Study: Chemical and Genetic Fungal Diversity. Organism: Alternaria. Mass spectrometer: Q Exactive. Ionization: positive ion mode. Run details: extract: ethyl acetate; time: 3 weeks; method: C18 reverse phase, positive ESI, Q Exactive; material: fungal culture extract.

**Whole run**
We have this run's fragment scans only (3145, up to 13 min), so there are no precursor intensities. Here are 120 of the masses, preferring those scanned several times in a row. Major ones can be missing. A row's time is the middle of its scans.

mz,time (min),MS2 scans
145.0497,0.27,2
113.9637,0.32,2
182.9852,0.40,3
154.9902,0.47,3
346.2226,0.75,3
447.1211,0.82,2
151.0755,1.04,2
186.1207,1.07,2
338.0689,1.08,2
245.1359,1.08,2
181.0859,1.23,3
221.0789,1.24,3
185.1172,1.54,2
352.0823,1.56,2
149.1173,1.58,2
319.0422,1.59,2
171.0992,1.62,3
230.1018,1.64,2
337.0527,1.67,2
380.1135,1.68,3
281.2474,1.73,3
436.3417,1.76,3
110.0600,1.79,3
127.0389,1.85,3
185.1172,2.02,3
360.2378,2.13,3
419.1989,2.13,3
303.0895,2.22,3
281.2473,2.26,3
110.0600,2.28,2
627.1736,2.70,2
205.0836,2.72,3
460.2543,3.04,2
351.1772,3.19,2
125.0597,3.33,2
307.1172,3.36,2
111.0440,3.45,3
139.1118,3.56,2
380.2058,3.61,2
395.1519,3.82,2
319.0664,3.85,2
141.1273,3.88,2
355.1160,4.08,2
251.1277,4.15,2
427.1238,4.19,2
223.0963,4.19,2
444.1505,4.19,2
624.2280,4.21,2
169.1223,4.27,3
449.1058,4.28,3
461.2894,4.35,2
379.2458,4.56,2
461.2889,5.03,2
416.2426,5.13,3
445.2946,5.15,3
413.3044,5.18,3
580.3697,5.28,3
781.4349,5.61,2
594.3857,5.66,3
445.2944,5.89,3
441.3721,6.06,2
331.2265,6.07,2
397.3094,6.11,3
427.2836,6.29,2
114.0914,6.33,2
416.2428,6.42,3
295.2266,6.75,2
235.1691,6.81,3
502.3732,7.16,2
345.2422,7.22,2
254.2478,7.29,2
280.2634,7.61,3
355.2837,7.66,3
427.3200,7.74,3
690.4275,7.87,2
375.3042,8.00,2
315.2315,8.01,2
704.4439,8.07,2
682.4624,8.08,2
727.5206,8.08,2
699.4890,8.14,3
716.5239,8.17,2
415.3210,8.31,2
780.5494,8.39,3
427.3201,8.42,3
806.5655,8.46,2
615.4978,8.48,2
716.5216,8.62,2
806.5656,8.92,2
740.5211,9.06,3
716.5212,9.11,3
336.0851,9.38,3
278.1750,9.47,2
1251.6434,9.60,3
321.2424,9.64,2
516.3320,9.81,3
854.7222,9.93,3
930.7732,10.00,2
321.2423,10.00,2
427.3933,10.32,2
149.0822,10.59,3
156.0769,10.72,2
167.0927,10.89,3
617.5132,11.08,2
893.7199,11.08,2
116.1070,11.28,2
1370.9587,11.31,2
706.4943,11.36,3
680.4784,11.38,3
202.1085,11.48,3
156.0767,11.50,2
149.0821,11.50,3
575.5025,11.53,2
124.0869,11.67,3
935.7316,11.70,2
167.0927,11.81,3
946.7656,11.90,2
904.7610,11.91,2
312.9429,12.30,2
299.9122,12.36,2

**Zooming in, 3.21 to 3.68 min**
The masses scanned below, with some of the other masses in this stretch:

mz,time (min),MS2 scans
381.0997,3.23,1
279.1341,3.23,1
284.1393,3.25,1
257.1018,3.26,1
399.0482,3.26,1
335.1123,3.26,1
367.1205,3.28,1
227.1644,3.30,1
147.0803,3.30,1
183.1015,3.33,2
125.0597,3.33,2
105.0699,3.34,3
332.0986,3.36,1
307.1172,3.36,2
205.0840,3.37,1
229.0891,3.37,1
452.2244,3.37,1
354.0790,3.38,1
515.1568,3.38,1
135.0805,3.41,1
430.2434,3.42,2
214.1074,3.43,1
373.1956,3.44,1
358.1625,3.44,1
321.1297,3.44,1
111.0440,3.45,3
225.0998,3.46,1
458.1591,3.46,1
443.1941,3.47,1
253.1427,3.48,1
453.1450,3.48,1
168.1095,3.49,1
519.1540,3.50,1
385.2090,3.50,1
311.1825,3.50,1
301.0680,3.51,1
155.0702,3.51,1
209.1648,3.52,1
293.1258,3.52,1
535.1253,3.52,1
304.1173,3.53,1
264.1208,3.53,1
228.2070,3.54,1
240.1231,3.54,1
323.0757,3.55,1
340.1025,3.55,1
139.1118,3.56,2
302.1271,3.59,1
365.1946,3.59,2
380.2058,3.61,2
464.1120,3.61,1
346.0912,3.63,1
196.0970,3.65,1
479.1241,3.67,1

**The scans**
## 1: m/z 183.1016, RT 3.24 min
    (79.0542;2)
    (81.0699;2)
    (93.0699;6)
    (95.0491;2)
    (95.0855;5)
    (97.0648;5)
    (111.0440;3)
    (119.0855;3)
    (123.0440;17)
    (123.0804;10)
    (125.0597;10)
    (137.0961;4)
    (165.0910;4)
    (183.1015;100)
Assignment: Ion formula C10H15O3+; adduct and structure open.
Annotated peaks: 183.1015 C10H15O3+ precursor; 165.0910 C10H13O2+ (loss of H2O); 137.0961 C9H13O+ (loss of CH2O2); 125.0597 C7H9O2+ (loss of C3H6O); 123.0804 C8H11O+ (loss of C2H4O2); 123.0440 C7H7O2+ (loss of C3H8O); 119.0855 C9H11+ (loss of CH2O2 + H2O); 111.0440 C6H7O2+ (loss of C4H8O); 97.0648 C6H9O+ (loss of C4H6O2); 95.0855 C7H11+ (loss of C3H4O3); 95.0491 C6H7O+ (loss of C4H8O2); 93.0699 C7H9+ (loss of C3H6O3); 81.0699 C6H9+; 79.0542 C6H7+

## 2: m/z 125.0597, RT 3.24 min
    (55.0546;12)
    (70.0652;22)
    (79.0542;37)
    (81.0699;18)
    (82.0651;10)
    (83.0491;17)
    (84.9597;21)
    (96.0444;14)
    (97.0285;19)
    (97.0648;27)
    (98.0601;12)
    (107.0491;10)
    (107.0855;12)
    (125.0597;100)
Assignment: Precursor loses CO to 97.0648, C2H4 to 97.0285, CO2 to 81.0699, CH2O2 to 79.0542. By mass alone: 107.0491 C7H7O+, 97.0648 C6H9O+, 97.0285 C5H5O2+, 96.0444 C5H6NO+, 83.0491 C5H7O+, 81.0699 C6H9+, 79.0542 C6H7+, 55.0546 C4H7+. No confident formula. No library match.

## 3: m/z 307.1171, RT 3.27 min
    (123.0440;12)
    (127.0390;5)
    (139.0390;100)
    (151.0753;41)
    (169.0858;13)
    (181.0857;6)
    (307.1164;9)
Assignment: Ion formula C16H19O6+; adduct and structure open.
Annotated peaks: 307.1164 C16H19O6+ precursor; 181.0857 C10H13O3+; 169.0858 C9H13O3+; 151.0753 C9H11O2+; 139.0390 C7H7O3+; 127.0390 C6H7O3+; 123.0440 C7H7O2+

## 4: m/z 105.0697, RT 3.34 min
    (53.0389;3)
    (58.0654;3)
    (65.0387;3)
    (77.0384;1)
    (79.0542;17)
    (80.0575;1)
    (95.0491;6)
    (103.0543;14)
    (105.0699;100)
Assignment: Ion formula C8H9+; adduct and structure open.
Annotated peaks: 105.0699 C8H9+ precursor; 79.0542 C6H7+ (loss of C2H2); 77.0384 C6H5+ (loss of C2H4); 65.0387 C5H5+ (loss of C3H4); 53.0389 C4H5+ (loss of C4H4)

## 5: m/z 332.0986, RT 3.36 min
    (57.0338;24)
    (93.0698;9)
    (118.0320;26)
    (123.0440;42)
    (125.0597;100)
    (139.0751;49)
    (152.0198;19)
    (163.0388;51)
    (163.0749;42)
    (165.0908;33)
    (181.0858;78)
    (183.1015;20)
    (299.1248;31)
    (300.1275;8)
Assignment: Ranked ion formulas (unconfirmed): C14H22NO4S2+ 0.52. The first would be C14H21NO4S2 as [M+H]+. If C14H22NO4S2+: assigned ions: 183.1015 C10H15O3+, 181.0858 C10H13O3+, 165.0908 C10H13O2+, 163.0749 C10H11O2+, 163.0388 C9H7O3+, 152.0198 C4H10NOS2+, 139.0751 C8H11O2+, 125.0597 C7H9O2+, 123.0440 C7H7O2+, 118.0320 C4H8NOS+, 93.0698 C7H9+, 57.0338 C3H5O+. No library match.

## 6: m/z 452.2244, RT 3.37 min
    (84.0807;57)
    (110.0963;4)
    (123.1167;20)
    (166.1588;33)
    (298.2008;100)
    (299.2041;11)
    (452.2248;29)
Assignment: Tentatively COC(=O)CCC(=O)OCCN1C(C)(C)CC(OC(=O)CCC(=O)OC)CC1(C)C (C21H35NO8, [M+Na]+).
Possible structures for C21H35NO8 [M+Na]+ (probability): COC(=O)CCC(=O)OCCN1C(C)(C)CC(OC(=O)CCC(=O)OC)CC1(C)C, p=52%; not listed, p=48%
Annotated peaks: 452.2248 C21H35NNaO8+ precursor; 298.2008 C16H28NO4+; 166.1588 C11H20N+; 123.1167 C9H15+; 110.0963 C7H12N+; 84.0807 C5H10N+

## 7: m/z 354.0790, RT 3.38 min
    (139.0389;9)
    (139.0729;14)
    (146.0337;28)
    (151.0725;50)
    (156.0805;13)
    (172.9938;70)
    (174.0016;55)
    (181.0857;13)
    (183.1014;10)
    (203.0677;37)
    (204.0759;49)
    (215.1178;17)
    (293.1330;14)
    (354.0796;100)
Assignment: By mass alone: 156.0805 C11H10N+, 139.0389 C7H7O3+. No confident formula. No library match.

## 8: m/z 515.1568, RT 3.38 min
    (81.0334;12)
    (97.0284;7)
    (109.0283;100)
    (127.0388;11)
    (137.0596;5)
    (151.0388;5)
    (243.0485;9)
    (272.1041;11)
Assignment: By mass alone: 127.0388 C6H7O3+, 109.0283 C6H5O2+, 97.0284 C5H5O2+, 81.0334 C5H5O+. No confident formula. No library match.

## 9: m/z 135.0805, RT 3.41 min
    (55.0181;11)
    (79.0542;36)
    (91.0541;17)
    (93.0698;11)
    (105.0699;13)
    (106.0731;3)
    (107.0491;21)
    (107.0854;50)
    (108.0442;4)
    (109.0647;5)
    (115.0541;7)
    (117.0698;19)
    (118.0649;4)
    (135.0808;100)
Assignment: Ion formula C9H11O+; adduct and structure open.
Annotated peaks: 135.0808 C9H11O+ precursor; 117.0698 C9H9+ (loss of H2O); 109.0647 C7H9O+ (loss of C2H2); 107.0854 C8H11+ (loss of CO); 107.0491 C7H7O+ (loss of C2H4); 105.0699 C8H9+ (loss of CH2O); 93.0698 C7H9+ (loss of C2H2O); 91.0541 C7H7+ (loss of C2H4O); 79.0542 C6H7+ (loss of C3H4O); 55.0181 C3H3O+ (loss of C6H8)

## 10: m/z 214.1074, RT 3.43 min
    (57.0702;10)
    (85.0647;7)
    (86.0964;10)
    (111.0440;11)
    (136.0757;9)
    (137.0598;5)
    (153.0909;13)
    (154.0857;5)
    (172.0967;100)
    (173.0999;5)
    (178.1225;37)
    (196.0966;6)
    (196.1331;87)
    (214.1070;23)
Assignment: Ion formula C10H16NO4+; adduct and structure open. This scan alone may not settle the call.

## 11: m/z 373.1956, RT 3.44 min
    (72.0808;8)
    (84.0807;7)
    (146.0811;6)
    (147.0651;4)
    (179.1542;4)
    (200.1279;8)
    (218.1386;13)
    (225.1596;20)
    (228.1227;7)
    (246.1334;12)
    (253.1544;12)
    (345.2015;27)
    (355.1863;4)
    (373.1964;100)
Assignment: Likely formula C17H28N2O7 ([M+H]+, ion C17H29N2O7+).
Annotated peaks: 373.1964 C17H29N2O7+ precursor; 355.1863 C17H27N2O6+ (loss of H2O); 345.2015 C16H29N2O6+ (loss of CO); 253.1544 C13H21N2O3+; 246.1334 C11H20NO5+; 228.1227 C11H18NO4+; 225.1596 C12H21N2O2+; 218.1386 C10H20NO4+; 200.1279 C10H18NO3+; 179.1542 C11H19N2+; 147.0651 C6H11O4+; 146.0811 C6H12NO3+; 84.0807 C5H10N+; 72.0808 C4H10N+

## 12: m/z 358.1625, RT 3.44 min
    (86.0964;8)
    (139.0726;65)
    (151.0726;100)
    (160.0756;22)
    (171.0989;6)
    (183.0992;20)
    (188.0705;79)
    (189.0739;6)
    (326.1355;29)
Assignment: Tentative composition C18H25NNaO5+. This ion alone may not settle the call.
Annotated peaks: 326.1355 C17H21NNaO4+ (loss of CH4O); 188.0705 C11H10NO2+; 183.0992 C8H16NaO3+; 171.0989 C7H16NaO3+; 160.0756 C10H10NO+; 151.0726 C7H12NaO2+; 139.0726 C6H12NaO2+; 86.0964 C5H12N+

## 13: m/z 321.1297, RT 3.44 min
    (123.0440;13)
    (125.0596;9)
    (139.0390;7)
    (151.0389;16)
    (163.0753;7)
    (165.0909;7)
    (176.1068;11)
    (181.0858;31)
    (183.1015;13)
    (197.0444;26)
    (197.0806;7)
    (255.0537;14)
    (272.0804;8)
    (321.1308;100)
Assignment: By mass alone: 139.0390 C7H7O3+, 125.0596 C7H9O2+, 123.0440 C7H7O2+. No confident formula. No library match.

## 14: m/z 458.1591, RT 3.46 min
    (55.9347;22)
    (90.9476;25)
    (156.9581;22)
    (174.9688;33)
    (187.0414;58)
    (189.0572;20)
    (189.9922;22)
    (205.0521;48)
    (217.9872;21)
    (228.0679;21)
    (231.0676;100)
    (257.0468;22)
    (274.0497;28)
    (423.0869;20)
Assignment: Likely iron adduct ion: FeC17H37NO7Cl+.

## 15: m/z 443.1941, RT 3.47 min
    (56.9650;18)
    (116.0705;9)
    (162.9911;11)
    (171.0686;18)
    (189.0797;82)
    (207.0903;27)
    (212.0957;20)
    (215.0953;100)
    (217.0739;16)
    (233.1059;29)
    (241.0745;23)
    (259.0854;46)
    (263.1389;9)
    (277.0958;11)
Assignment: Likely calcium adduct ion: CaC18H33N3O7+.

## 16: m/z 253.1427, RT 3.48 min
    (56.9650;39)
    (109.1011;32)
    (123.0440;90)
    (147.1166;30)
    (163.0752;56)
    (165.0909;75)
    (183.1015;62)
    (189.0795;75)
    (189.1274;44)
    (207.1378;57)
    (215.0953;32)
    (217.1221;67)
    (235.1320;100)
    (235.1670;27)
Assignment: Likely formula C14H20O4 ([M+H]+, ion C14H21O4+).
Annotated peaks: 235.1320 C14H19O3+ (loss of H2O); 217.1221 C14H17O2+ (loss of 2 H2O); 207.1378 C13H19O2+ (loss of CH2O2); 189.1274 C13H17O+ (loss of CH2O2 + H2O); 183.1015 C10H15O3+ (loss of C4H6O); 165.0909 C10H13O2+ (loss of C4H8O2); 163.0752 C10H11O2+ (loss of C4H10O2); 147.1166 C11H15+; 123.0440 C7H7O2+; 109.1011 C8H13+

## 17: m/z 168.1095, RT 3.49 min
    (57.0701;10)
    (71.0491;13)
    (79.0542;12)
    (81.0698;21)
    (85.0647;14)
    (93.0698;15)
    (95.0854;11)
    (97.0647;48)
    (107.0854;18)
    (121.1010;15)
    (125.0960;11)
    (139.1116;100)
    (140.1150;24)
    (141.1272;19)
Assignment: Tentative composition C10H15O2+. What was isolated is the M+1 isotope of that ion.

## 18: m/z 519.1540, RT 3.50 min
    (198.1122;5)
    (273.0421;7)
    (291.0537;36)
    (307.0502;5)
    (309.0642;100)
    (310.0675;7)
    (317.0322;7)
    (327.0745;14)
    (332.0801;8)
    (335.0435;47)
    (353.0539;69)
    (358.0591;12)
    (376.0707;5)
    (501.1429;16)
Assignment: Precursor loses H2O to 501.1429. Ranked ion formulas (unconfirmed): C23H27N4O8S+ 0.28. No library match.

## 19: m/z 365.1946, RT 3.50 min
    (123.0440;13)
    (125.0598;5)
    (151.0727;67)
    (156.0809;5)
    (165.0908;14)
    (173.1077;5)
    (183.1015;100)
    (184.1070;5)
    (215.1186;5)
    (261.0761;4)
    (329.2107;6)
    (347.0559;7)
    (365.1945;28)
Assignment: Tentative composition C20H29O6+.
Annotated peaks: 365.1945 C20H29O6+ precursor; 183.1015 C10H15O3+; 165.0908 C10H13O2+; 125.0598 C7H9O2+; 123.0440 C7H7O2+

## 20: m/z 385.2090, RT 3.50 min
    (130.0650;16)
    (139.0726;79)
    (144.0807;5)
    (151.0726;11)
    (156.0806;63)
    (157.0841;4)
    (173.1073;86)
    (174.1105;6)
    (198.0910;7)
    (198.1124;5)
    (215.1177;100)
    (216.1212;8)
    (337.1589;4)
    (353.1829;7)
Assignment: By mass alone: 173.1073 C11H13N2+, 156.0806 C11H10N+, 144.0807 C10H10N+, 130.0650 C9H8N+. Often a marker: 130.0650 (indole methylene); isomers are possible. No confident formula. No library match.

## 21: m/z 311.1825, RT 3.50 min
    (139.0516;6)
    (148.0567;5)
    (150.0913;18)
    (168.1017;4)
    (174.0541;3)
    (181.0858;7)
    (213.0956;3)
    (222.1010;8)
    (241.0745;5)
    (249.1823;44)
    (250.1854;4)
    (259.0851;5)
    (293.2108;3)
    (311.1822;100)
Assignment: Likely formula C15H28O5 ([M+Na]+, ion C15H28NaO5+). This scan alone may not settle the call.
Possible structures for C15H28O5 [M+Na]+ (probability): 3-hydroxypentadecanedioic acid, O=C(O)CCCCCCCCCCCC(O)CC(=O)O, p=17%; not listed, p=83%
Annotated peaks: 311.1822 C15H28NaO5+ precursor; 249.1823 C14H26NaO2+ (loss of CH2O3)

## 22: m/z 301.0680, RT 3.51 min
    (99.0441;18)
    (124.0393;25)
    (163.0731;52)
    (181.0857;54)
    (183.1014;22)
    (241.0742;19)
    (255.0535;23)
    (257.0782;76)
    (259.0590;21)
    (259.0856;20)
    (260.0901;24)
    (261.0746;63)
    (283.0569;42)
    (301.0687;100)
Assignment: Tentative composition C14H14NaO6+.

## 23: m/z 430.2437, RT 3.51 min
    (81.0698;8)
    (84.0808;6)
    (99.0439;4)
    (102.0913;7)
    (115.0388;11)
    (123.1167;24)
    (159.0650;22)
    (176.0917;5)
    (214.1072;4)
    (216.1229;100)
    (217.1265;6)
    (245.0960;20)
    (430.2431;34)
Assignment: Comes out with scan 6, and the two masses fit one molecule, C21H35NO8, as [M+Na]+ there and [M+H]+ here. [M+H]+ of C21H35NO8, probably COC(=O)CCC(=O)OCCN1C(C)(C)CC(OC(=O)CCC(=O)OC)CC1(C)C.
Possible structures for C21H35NO8 [M+H]+ (probability): COC(=O)CCC(=O)OCCN1C(C)(C)CC(OC(=O)CCC(=O)OC)CC1(C)C, p=76%; not listed, p=24%
Annotated peaks: 430.2431 C21H36NO8+ precursor; 216.1229 C10H18NO4+; 214.1072 C10H16NO4+; 176.0917 C7H14NO4+; 159.0650 C7H11O4+; 123.1167 C9H15+; 115.0388 C5H7O3+; 102.0913 C5H12NO+; 99.0439 C5H7O2+; 84.0808 C5H10N+ tetrahydropyridinium (piperidine type); 81.0698 C6H9+

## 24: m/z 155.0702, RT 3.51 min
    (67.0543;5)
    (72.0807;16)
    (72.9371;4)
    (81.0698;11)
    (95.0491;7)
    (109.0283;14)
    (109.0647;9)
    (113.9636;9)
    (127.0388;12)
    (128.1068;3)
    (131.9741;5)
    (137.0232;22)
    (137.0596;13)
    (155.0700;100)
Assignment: Likely formula C8H10O3 ([M+H]+, ion C8H11O3+).
Annotated peaks: 155.0700 C8H11O3+ precursor; 137.0596 C8H9O2+ (loss of H2O); 127.0388 C6H7O3+ (loss of C2H4); 109.0647 C7H9O+ (loss of CH2O2); 109.0283 C6H5O2+ (loss of C2H6O); 95.0491 C6H7O+ (loss of C2H4O2); 81.0698 C6H9+ (loss of C2H2O3); 67.0543 C5H7+ (loss of C3H4O3)

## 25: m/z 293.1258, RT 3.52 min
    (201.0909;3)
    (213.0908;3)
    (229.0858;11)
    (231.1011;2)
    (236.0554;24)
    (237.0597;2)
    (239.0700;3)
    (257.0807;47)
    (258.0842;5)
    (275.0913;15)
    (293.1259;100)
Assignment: Tentatively Quinolactacin A, CCC(C)C1N=C(O)c2c1n(C)c1ccccc1c2=O (C16H18N2O2, [M+Na]+). Class: Quinolines and derivatives.
Possible structures for C16H18N2O2 [M+Na]+ (probability): Quinolactacin A, CCC(C)C1N=C(O)c2c1n(C)c1ccccc1c2=O, p=65%; Quinolactacin E, CC(C)CC1NC(=O)c2c1n(C)c1ccccc1c2=O, p=5%; not listed, p=30%
Annotated peaks: 293.1259 C16H18N2NaO2+ precursor; 236.0554 C12H9N2NaO2+•; 213.0908 C14H13O2+ (loss of C2H5N2Na); 201.0909 C13H13O2+ (loss of C3H5N2Na)

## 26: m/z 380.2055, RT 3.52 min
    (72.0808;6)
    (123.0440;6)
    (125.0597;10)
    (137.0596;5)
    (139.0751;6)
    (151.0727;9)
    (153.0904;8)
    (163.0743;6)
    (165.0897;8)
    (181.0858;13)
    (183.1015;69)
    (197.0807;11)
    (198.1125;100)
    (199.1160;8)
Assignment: By mass alone: 125.0597 C7H9O2+, 123.0440 C7H7O2+, 72.0808 C4H10N+. No confident formula. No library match.

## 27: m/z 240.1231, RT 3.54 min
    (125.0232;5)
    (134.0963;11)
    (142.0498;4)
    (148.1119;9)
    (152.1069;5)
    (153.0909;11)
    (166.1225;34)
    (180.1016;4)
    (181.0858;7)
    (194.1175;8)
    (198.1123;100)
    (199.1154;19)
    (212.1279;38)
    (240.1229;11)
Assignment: Ion formula C12H18NO4+; adduct and structure open.
Annotated peaks: 240.1229 C12H18NO4+ precursor; 212.1279 C11H18NO3+ (loss of CO); 198.1123 C10H16NO3+ (loss of C2H2O); 194.1175 C11H16NO2+ (loss of CH2O2); 181.0858 C10H13O3+ (loss of C2H5NO); 180.1016 C10H14NO2+ (loss of C2H4O2); 166.1225 C10H16NO+ (loss of C2H2O3); 153.0909 C9H13O2+ (loss of C3H5NO2); 152.1069 C9H14NO+ (loss of C3H4O3); 148.1119 C10H14N+ (loss of C2H4O4); 142.0498 C6H8NO3+ (loss of C6H10O); 134.0963 C9H12N+; 125.0232 C6H5O3+

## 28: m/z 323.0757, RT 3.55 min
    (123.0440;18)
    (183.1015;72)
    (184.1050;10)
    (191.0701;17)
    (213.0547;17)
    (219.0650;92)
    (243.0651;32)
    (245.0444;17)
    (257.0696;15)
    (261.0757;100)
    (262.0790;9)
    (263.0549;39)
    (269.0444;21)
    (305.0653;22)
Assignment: Likely formula C15H14O8 ([M+H]+, ion C15H15O8+).
Possible structures for C15H14O8 [M+H]+ (probability): COc1cc(O)c(C(=O)O)c(C2=CC(=O)OC2(C)CC(=O)O)c1, p=9%; Altenuic acid IV, COc1cc(O)c(C(=O)O)c(C(=CC(=O)O)C(C)=CC(=O)O)c1, p=4%; not listed, p=87%
Annotated peaks: 305.0653 C15H13O7+ (loss of H2O); 269.0444 C15H9O5+ (loss of 3 H2O); 263.0549 C13H11O6+ (loss of C2H4O2); 261.0757 C14H13O5+ (loss of CH2O3); 245.0444 C13H9O5+ (loss of C2H6O3); 243.0651 C14H11O4+ (loss of CH4O4); 219.0650 C12H11O4+; 213.0547 C13H9O3+; 191.0701 C11H11O3+; 123.0440 C7H7O2+

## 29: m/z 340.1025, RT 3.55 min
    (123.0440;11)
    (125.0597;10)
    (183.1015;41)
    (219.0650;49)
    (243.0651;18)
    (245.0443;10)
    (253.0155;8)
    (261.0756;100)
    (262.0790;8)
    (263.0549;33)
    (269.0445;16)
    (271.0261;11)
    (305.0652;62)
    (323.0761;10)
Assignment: Comes out with scan 28, and the two masses fit one molecule, C15H14O8, as [M+H]+ there and [M+NH4]+ here. That would make the ion C15H18NO8+.
Possible structures for C15H14O8 [M+NH4]+ (probability): COc1cc(O)c(C(=O)O)c(C2=CC(=O)OC2(C)CC(=O)O)c1, p=30%; COc1cc(O)c2c(c1)C1(CC(=O)O)OC(=O)CC1(C)OC2=O, p=16%; COc1cc(O)c2c(c1)C(=CC(=O)O)C(C)(CC(=O)O)OC2=O, p=14%; COc1cc(O)c2c(c1)C1(CC(=O)OC1(C)CC(=O)O)OC2=O, p=6%; not listed, p=34%
Annotated peaks: 323.0761 C15H15O8+ (loss of NH3); 305.0652 C15H13O7+ (loss of H2O + NH3); 269.0445 C15H9O5+; 263.0549 C13H11O6+ (loss of C2H7NO2); 261.0756 C14H13O5+ (loss of CH5NO3); 245.0443 C13H9O5+; 243.0651 C14H11O4+; 219.0650 C12H11O4+; 183.1015 C10H15O3+; 125.0597 C7H9O2+; 123.0440 C7H7O2+

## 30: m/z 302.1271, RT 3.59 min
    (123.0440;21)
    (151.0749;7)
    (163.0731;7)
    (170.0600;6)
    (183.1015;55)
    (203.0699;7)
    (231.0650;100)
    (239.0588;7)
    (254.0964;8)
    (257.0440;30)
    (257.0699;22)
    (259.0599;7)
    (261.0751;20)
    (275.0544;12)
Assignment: Precursor loses C2H7N to 257.0699. By mass alone: 123.0440 C7H7O2+. No confident formula. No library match.

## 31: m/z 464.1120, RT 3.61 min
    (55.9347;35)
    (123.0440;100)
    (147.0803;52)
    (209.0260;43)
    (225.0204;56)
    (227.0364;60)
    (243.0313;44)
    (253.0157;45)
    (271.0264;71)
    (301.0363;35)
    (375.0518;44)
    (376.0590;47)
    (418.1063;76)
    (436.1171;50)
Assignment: Precursor loses CO to 436.1171, CH2O2 to 418.1063. Ranked ion formulas (unconfirmed): C20H22N3O8S+ 0.53; C28H18NO6+ 0.47. The first would be C20H21N3O8S as [M+H]+. If C20H22N3O8S+: assigned ions: 436.1171 C19H22N3O7S+, 418.1063 C19H20N3O6S+, 376.0590 C16H14N3O6S+, 271.0264 C11H11O6S+, 147.0803 C10H11O+, 123.0440 C7H7O2+. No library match.

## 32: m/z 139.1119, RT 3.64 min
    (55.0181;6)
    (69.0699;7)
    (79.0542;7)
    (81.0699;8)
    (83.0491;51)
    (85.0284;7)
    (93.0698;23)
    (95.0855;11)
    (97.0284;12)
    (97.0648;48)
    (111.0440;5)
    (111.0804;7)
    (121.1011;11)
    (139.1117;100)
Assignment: Ion formula C9H15O+; adduct and structure open.
Annotated peaks: 139.1117 C9H15O+ precursor; 121.1011 C9H13+ (loss of H2O); 111.0804 C7H11O+ (loss of C2H4); 97.0648 C6H9O+ (loss of C3H6); 95.0855 C7H11+ (loss of C2H4O); 93.0698 C7H9+ (loss of C2H6O); 83.0491 C5H7O+ (loss of C4H8); 81.0699 C6H9+ (loss of C3H6O); 79.0542 C6H7+ (loss of C3H8O); 69.0699 C5H9+ (loss of C4H6O); 55.0181 C3H3O+ (loss of C6H12)

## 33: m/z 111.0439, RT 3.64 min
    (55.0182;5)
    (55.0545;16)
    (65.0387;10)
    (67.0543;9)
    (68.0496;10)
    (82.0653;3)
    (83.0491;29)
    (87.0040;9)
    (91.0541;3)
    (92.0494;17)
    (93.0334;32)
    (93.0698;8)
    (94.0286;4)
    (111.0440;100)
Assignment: Likely formula C6H6O2 ([M+H]+, ion C6H7O2+).
Possible structures for C6H6O2 [M+H]+ (probability): cyclohex-3-ene-1,2-dione, O=C1C=CCCC1=O, p=4%; 2-methylidenecyclopentane-1,3-dione, C=C1C(=O)CCC1=O, p=3%; 2-ethenyl-2H-furan-5-one, C=CC1C=CC(=O)O1, p=3%; not listed, p=90%
Annotated peaks: 111.0440 C6H7O2+ precursor; 93.0334 C6H5O+ (loss of H2O); 83.0491 C5H7O+ (loss of CO); 67.0543 C5H7+ (loss of CO2); 65.0387 C5H5+ (loss of CH2O2); 55.0545 C4H7+ (loss of C2O2); 55.0182 C3H3O+ (loss of C3H4O)

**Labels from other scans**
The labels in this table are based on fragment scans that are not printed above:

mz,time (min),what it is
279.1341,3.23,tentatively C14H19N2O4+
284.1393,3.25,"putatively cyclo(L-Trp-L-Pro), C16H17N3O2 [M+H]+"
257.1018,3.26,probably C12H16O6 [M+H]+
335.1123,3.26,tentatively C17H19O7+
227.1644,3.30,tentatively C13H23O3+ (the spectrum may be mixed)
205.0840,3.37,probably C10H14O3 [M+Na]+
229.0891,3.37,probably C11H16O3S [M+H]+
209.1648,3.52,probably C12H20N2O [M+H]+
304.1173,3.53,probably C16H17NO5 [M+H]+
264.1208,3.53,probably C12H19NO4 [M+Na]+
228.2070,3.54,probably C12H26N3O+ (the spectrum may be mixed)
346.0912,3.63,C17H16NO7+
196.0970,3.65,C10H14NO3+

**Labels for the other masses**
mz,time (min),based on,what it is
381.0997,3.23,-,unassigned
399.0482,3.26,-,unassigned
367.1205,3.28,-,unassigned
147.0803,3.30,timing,probably [M+H-2H2O]+ of the molecule that gives 205.0840 (C10H14O3)
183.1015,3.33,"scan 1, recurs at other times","C10H15O3+ (perhaps background, or a peak's tail)"
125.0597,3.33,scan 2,unassigned
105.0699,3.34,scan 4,C8H9+
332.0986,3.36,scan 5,unassigned
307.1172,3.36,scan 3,C16H19O6+
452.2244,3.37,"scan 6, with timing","probably [M+Na]+ of the molecule that gives 430.2434 (C21H35NO8), usually a lab contaminant"
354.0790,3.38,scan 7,unassigned
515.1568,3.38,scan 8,unassigned
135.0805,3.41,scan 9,C9H11O+
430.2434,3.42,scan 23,"likely COC(=O)CCC(=O)OCCN1C(C)(C)CC(OC(=O)CCC(=O)OC)CC1(C)C, C21H35NO8 [M+H]+, usually a lab contaminant"
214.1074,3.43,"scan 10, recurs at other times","probably C10H16NO4+ (perhaps background, or a peak's tail)"
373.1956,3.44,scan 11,probably C17H28N2O7 [M+H]+
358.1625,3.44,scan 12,tentatively C18H25NNaO5+
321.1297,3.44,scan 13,unassigned
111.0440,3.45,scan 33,probably C6H6O2 [M+H]+
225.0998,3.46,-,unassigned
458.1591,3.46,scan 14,probably an iron adduct ion
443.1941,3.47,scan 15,probably a calcium adduct ion
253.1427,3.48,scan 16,probably C14H20O4 [M+H]+
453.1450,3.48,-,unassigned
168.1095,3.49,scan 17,perhaps an isotope peak of C10H15O2+
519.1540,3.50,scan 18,unassigned
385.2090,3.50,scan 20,unassigned
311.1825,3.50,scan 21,probably C15H28O5 [M+Na]+
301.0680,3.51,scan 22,tentatively C14H14NaO6+
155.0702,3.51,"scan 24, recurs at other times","probably C8H10O3 [M+H]+ (perhaps background, or a peak's tail)"
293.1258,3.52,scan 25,"tentatively Quinolactacin A, C16H18N2O2 [M+Na]+"
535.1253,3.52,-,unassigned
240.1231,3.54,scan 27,C12H18NO4+
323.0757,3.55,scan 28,probably C15H14O8 [M+H]+
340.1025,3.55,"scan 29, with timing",probably [M+NH4]+ of the molecule that gives 323.0757 (C15H14O8)
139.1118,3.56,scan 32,C9H15O+
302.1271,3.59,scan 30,unassigned
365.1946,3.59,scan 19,tentatively C20H29O6+
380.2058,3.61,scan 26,unassigned
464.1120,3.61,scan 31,unassigned
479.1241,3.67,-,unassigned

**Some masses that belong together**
- At 3.37 min, 2 masses probably come from one molecule, C10H14O3: 205.0840 [M+Na]+ and 147.0803 [M+H-2H2O]+.
- At 3.42 min, 2 masses probably come from one molecule, likely COC(=O)CCC(=O)OCCN1C(C)(C)CC(OC(=O)CCC(=O)OC)CC1(C)C (C21H35NO8), usually a lab contaminant: 430.2434 [M+H]+ and 452.2244 [M+Na]+.
- At 3.55 min, 2 masses probably come from one molecule, C15H14O8: 323.0757 [M+H]+ and 340.1025 [M+NH4]+.